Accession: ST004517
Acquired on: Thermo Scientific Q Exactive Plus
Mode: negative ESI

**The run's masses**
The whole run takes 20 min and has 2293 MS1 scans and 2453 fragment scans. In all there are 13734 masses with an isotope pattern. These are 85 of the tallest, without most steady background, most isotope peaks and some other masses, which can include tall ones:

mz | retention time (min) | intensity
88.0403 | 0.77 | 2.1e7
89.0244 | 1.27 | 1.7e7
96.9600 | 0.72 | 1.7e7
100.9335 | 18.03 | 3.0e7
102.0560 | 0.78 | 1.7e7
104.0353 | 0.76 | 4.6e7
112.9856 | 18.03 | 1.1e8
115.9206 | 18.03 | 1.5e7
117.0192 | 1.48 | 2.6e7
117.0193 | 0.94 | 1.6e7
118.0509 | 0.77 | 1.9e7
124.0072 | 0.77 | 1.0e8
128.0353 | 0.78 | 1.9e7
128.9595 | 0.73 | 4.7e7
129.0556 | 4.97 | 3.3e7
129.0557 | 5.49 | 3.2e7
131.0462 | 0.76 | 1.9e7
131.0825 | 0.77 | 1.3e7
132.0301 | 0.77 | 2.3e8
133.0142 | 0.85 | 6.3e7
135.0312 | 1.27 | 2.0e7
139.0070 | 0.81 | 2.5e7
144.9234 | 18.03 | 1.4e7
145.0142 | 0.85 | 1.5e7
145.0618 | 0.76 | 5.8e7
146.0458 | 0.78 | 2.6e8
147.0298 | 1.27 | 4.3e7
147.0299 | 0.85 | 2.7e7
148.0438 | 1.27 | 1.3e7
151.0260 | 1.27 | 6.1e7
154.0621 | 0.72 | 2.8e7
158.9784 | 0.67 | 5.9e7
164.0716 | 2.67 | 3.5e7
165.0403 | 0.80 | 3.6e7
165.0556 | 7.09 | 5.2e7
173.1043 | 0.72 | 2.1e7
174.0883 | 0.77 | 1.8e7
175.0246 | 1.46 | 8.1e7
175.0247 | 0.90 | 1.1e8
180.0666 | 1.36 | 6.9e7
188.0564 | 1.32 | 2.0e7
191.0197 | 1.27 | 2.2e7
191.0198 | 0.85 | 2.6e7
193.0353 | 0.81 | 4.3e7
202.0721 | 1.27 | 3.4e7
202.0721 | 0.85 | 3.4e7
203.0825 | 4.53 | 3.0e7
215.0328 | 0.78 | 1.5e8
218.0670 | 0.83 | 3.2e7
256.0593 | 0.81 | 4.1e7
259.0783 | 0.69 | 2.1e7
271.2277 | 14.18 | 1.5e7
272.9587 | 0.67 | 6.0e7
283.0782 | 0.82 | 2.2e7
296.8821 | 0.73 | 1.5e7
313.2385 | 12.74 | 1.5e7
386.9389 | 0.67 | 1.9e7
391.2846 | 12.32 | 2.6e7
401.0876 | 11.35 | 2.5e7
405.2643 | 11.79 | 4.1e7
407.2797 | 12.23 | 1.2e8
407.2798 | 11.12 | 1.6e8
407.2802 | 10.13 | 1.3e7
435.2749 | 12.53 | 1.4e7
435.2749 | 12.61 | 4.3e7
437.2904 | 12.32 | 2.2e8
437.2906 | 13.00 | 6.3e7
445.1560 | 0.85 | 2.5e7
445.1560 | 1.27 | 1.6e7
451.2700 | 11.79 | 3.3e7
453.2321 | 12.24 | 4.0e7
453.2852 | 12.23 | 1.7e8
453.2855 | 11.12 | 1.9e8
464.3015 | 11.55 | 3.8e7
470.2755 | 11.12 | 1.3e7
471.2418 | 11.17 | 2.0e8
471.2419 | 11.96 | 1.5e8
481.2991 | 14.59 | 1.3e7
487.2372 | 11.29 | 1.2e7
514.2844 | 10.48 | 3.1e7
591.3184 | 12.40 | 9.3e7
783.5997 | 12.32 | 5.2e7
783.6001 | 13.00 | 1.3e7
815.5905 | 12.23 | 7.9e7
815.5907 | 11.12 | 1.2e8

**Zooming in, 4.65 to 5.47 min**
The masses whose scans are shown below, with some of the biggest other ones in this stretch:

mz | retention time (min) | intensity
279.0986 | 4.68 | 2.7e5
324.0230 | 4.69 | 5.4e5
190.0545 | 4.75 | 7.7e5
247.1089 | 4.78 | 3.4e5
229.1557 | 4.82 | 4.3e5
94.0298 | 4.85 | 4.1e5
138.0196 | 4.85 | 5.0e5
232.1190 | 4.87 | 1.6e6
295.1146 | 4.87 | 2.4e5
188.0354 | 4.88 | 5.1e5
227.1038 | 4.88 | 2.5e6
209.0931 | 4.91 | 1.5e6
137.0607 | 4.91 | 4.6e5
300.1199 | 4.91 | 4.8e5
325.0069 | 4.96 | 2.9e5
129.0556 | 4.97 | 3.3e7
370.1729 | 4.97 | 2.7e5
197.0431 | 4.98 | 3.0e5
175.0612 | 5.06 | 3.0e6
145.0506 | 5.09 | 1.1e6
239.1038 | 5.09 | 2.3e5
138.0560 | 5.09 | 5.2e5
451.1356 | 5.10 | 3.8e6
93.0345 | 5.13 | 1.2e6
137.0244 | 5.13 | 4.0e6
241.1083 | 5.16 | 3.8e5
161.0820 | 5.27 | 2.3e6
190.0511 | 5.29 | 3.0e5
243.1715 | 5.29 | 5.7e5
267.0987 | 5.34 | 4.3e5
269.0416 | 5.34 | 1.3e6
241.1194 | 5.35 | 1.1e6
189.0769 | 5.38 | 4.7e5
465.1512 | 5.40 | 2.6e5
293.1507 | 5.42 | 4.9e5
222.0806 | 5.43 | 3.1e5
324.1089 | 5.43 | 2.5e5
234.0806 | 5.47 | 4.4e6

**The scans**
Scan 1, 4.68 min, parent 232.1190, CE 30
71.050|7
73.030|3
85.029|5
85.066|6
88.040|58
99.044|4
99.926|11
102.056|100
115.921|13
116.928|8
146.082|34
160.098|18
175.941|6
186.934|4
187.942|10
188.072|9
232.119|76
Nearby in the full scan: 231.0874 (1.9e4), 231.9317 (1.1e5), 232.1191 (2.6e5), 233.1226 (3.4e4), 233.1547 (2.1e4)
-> Likely formula C10H19NO5 ([M-H]-, ion C10H18NO5-).
Annotated peaks:
71.050 = C4H7O-
85.029 = C4H5O2-
85.066 = C5H9O-
88.040 = C3H6NO2-
99.044 = C5H7O2-
102.056 = C4H8NO2-
146.082 = C6H12NO3-
160.098 = C7H14NO3-
232.119 = precursor
Candidates for C10H19NO5 [M-H]-, with the chance of each:
CC(O)C(C)(C)C(O)C(=O)NCCC(=O)O (0.45)
CC(C)(CCO)C(O)C(=O)NCCC(=O)O (0.04)
COCC(C)(C)C(O)C(=O)NCCC(=O)O (0.03)
other (0.48)

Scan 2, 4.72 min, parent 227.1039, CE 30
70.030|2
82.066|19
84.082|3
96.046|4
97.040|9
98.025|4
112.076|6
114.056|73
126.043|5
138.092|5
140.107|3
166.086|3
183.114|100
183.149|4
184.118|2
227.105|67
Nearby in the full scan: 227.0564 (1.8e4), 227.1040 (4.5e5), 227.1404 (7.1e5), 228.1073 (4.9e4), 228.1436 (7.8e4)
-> Likely formula C10H16N2O4 ([M-H]-, ion C10H15N2O4-). Class: Carboxylic acids and derivatives.
Annotated peaks:
82.066 = C5H8N-
96.046 = C5H6NO-
97.040 = C4H5N2O-
112.076 = C6H10NO-
114.056 = C5H8NO2-
138.092 = C8H12NO-
183.114 = C9H15N2O2-
227.105 = precursor

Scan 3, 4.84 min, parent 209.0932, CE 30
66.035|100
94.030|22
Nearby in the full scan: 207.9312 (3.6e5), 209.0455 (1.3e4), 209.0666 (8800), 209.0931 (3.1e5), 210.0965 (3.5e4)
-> Likely formula C10H14N2O3 ([M-H]-, ion C10H13N2O3-). Class: Carboxylic acids and derivatives.
Annotated peaks:
66.035 = C4H4N-
94.030 = C5H4NO-
Candidates for C10H14N2O3 [M-H]-, with the chance of each:
3-methyl-2-(1H-pyrrole-2-carbonylamino)butanoic acid, CC(C)C(NC(=O)c1ccc[nH]1)C(=O)O (0.40)
1-(6-hydroxy-3-pyridyl)-4-(methylamino)butan-1-one, CNCCCC(=O)c1ccc(O)nc1O (0.05)
CC(C)C(N)C(=O)n1cccc1C(=O)O (in silico) (0.03)
other (0.52)

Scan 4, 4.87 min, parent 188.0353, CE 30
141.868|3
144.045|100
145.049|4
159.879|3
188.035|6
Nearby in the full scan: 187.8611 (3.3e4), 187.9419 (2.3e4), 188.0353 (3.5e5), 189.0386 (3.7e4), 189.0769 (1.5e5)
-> Likely formula C10H7NO3 ([M-H]-, ion C10H6NO3-).
Annotated peaks:
144.045 = C9H6NO-
188.035 = precursor
Candidates for C10H7NO3 [M-H]-, with the chance of each:
Kynurenic acid, O=C(O)c1cc(=O)c2ccccc2[nH]1 (0.17)
other (0.83)

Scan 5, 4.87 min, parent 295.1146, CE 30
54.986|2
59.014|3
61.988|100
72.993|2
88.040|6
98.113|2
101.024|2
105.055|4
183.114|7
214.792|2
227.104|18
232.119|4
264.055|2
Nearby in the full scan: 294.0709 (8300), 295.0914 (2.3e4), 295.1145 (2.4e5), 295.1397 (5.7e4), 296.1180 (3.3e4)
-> Comes out with scan 1, and the two masses fit one molecule, C10H19NO5, as [M-H]- there and [M+NO3]- here. So this ion is probably C10H19N2O8-.
Annotated peaks:
88.040 = C3H6NO2-
183.114 = C9H15N2O2-

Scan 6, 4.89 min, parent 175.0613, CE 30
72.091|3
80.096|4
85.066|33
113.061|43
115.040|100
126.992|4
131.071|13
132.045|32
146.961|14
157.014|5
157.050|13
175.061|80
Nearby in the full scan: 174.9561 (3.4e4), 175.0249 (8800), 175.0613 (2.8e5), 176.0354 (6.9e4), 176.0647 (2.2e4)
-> Putatively 2-Isopropylmalic acid (C7H12O5, [M-H]-): CC(C)C(O)(CC(=O)O)C(=O)O. Compound class: Lipids and lipid-like molecules / Fatty Acyls.
Annotated peaks:
85.066 = C5H9O-
113.061 = C6H9O2-
115.040 = C5H7O3-
131.071 = C6H11O3-
157.050 = C7H9O4-
175.061 = precursor

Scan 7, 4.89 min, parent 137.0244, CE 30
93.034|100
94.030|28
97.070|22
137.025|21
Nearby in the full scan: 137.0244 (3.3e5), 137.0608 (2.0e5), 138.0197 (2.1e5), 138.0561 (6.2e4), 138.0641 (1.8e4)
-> Likely formula C7H6O3 ([M-H]-, ion C7H5O3-).
Annotated peaks:
93.034 = C6H5O-
137.025 = precursor
Candidates for C7H6O3 [M-H]-, with the chance of each:
Salicylic acid, O=C(O)c1ccccc1O (0.36)
4-Hydroxybenzoic acid, O=C(O)c1ccc(O)cc1 (0.07)
3-hydroxybenzoic acid, O=C(O)c1cccc(O)c1 (0.04)
other (0.53)

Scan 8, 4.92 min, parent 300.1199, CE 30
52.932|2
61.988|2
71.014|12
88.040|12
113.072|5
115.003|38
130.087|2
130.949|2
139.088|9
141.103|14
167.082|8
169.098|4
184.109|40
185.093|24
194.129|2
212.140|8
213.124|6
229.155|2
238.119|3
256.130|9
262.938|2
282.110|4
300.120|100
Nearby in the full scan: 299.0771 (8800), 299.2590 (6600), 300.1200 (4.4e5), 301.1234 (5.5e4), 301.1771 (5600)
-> Likely formula C12H19N3O6 ([M-H]-, ion C12H18N3O6-).
Annotated peaks:
71.014 = C3H3O2-
88.040 = C3H6NO2-
113.072 = C5H9N2O-
115.003 = C4H3O4-
130.087 = C6H12NO2-
139.088 = C7H11N2O-
141.103 = C7H13N2O-
167.082 = C8H11N2O2-
169.098 = C8H13N2O2-
184.109 = C8H14N3O2-
185.093 = C8H13N2O3-
194.129 = C10H16N3O-
212.140 = C10H18N3O2-
213.124 = C10H17N2O3-
238.119 = C11H16N3O3-
256.130 = C11H18N3O4-
282.110 = C12H16N3O5-
300.120 = precursor

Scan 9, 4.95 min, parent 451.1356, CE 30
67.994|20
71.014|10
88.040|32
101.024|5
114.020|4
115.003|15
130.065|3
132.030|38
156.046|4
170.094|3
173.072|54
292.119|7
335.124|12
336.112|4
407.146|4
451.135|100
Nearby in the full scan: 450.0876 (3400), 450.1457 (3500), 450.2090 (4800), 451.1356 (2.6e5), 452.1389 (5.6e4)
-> The ion is C20H23N2O10-.
Annotated peaks:
71.014 = C3H3O2-
88.040 = C3H6NO2-
101.024 = C4H5O3-
114.020 = C4H4NO3-
115.003 = C4H3O4-
130.065 = C9H8N-
132.030 = C4H6NO4-
156.046 = C10H6NO-
173.072 = C10H9N2O-
292.119 = C15H18NO5-
335.124 = C16H19N2O6-
407.146 = C19H23N2O8-
451.135 = precursor

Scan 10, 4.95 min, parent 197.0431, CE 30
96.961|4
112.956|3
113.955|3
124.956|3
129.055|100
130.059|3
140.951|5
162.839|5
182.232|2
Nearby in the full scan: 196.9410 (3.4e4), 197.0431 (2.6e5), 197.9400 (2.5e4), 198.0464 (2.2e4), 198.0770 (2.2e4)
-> [M+Na-2H]- of C7H12O5, probably 2-Isopropylmalic acid, CC(C)C(O)(CC(=O)O)C(=O)O. Class: Fatty Acyls. Another ion of the same compound would help confirm this.
Annotated peaks:
129.055 = C6H9O3-

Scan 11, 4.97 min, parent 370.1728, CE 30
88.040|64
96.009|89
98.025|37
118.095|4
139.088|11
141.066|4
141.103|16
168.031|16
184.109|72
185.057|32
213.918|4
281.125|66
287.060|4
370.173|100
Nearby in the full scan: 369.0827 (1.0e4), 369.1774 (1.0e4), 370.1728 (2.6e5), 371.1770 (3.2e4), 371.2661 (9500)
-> Formula: undetermined. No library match.

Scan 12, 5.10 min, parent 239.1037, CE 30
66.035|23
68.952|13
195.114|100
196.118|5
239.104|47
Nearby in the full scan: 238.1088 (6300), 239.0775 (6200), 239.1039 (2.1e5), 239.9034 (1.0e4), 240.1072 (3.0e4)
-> Likely formula C11H16N2O4 ([M-H]-, ion C11H15N2O4-). Class: Carboxylic acids and derivatives.
Annotated peaks:
66.035 = C4H4N-
195.114 = C10H15N2O2-
239.104 = precursor
Candidates for C11H16N2O4 [M-H]-, with the chance of each:
NC(CCCCn1cccc1C(=O)O)C(=O)O (in silico) (0.17)
other (0.83)

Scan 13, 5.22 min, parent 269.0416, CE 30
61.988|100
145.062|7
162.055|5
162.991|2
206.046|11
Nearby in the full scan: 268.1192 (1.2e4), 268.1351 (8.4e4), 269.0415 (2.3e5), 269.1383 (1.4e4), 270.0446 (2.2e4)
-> The ion is C10H9N2O7-.
Annotated peaks:
162.055 = C9H8NO2-

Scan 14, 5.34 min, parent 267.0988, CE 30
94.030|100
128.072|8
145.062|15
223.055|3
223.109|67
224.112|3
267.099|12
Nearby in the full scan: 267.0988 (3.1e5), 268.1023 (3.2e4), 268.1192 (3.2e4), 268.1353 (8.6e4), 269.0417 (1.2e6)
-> Likely formula C12H16N2O5 ([M-H]-, ion C12H15N2O5-). Class: Carboxylic acids and derivatives.
Annotated peaks:
94.030 = C5H4NO-
128.072 = C6H10NO2-
145.062 = C5H9N2O3-
223.109 = C11H15N2O3-
267.099 = precursor
Candidates for C12H16N2O5 [M-H]-, with the chance of each:
NC(CCCCn1cc(C(=O)O)ccc1=O)C(=O)O (0.18)
NC(CCCCn1c(C=O)ccc1C(=O)O)C(=O)O (in silico) (0.15)
other (0.67)

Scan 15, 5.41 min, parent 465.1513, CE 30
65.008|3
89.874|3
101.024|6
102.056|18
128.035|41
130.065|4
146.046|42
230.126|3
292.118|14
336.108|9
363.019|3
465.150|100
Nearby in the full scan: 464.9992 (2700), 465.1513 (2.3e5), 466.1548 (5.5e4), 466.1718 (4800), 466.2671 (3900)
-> The ion is C21H25N2O10-. Class: Carboxylic acids and derivatives.
Annotated peaks:
101.024 = C4H5O3-
102.056 = C4H8NO2-
128.035 = C5H6NO3-
130.065 = C9H8N-
146.046 = C5H8NO4-
292.118 = C15H18NO5-
336.108 = C16H18NO7-
465.150 = precursor

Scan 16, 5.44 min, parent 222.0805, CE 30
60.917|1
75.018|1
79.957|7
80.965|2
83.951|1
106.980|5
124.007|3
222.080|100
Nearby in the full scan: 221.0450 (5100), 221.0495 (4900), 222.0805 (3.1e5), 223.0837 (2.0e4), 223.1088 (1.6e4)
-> Likely inorganic or metal-containing ion.

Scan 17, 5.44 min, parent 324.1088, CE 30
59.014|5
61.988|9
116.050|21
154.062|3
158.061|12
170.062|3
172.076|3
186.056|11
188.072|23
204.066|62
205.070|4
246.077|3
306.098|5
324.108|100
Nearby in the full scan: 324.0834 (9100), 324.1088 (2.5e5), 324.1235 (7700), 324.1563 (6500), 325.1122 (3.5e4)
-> The ion is C15H18NO7-.
Annotated peaks:
59.014 = C2H3O2-
116.050 = C8H6N-
158.061 = C10H8NO-
170.062 = C11H8NO-
172.076 = C11H10NO-
186.056 = C11H8NO2-
188.072 = C11H10NO2-
204.066 = C11H10NO3-
246.077 = C13H12NO4-
306.098 = C15H16NO6-
324.108 = precursor

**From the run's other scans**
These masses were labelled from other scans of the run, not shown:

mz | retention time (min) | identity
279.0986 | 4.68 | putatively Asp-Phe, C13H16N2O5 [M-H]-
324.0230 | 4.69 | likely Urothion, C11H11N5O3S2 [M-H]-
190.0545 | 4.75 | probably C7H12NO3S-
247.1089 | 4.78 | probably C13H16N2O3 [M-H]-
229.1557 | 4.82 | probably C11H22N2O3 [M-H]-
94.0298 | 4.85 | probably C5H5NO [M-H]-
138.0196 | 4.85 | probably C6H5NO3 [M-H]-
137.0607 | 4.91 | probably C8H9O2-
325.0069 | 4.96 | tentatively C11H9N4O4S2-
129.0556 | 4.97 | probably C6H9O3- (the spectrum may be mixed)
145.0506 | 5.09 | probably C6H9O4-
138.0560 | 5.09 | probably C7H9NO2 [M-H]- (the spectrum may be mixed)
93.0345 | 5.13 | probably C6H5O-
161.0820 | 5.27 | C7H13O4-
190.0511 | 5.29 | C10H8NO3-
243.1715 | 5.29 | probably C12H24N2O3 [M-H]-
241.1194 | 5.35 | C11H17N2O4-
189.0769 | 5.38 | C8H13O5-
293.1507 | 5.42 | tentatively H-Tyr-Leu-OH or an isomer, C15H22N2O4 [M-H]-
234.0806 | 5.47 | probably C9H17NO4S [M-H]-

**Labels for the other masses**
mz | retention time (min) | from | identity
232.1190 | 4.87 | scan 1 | probably C10H19NO5 [M-H]-
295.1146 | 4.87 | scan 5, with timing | probably [M+NO3]- of the molecule that gives 232.1190 (C10H19NO5)
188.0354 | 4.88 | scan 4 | probably C10H7NO3 [M-H]-
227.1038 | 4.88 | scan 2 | probably C10H16N2O4 [M-H]-
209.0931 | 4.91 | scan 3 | probably C10H14N2O3 [M-H]-
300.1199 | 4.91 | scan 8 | probably C12H19N3O6 [M-H]-
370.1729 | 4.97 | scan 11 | not assigned
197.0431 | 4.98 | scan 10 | likely 2-Isopropylmalic acid, C7H12O5 [M+Na-2H]-
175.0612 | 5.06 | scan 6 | putatively 2-Isopropylmalic acid, C7H12O5 [M-H]-
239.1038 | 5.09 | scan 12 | probably C11H16N2O4 [M-H]-
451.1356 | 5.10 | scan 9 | C20H23N2O10-
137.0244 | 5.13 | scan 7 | probably C7H6O3 [M-H]-
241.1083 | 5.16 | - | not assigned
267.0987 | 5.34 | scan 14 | probably C12H16N2O5 [M-H]-
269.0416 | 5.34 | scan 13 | C10H9N2O7-
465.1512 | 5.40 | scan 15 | C21H25N2O10-
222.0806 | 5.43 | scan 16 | probably an inorganic or metal-containing ion
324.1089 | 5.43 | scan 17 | C15H18NO7-

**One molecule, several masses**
- At 4.87 min, 2 masses probably come from one molecule, C10H19NO5: 232.1190 [M-H]- and 295.1146 [M+NO3]-.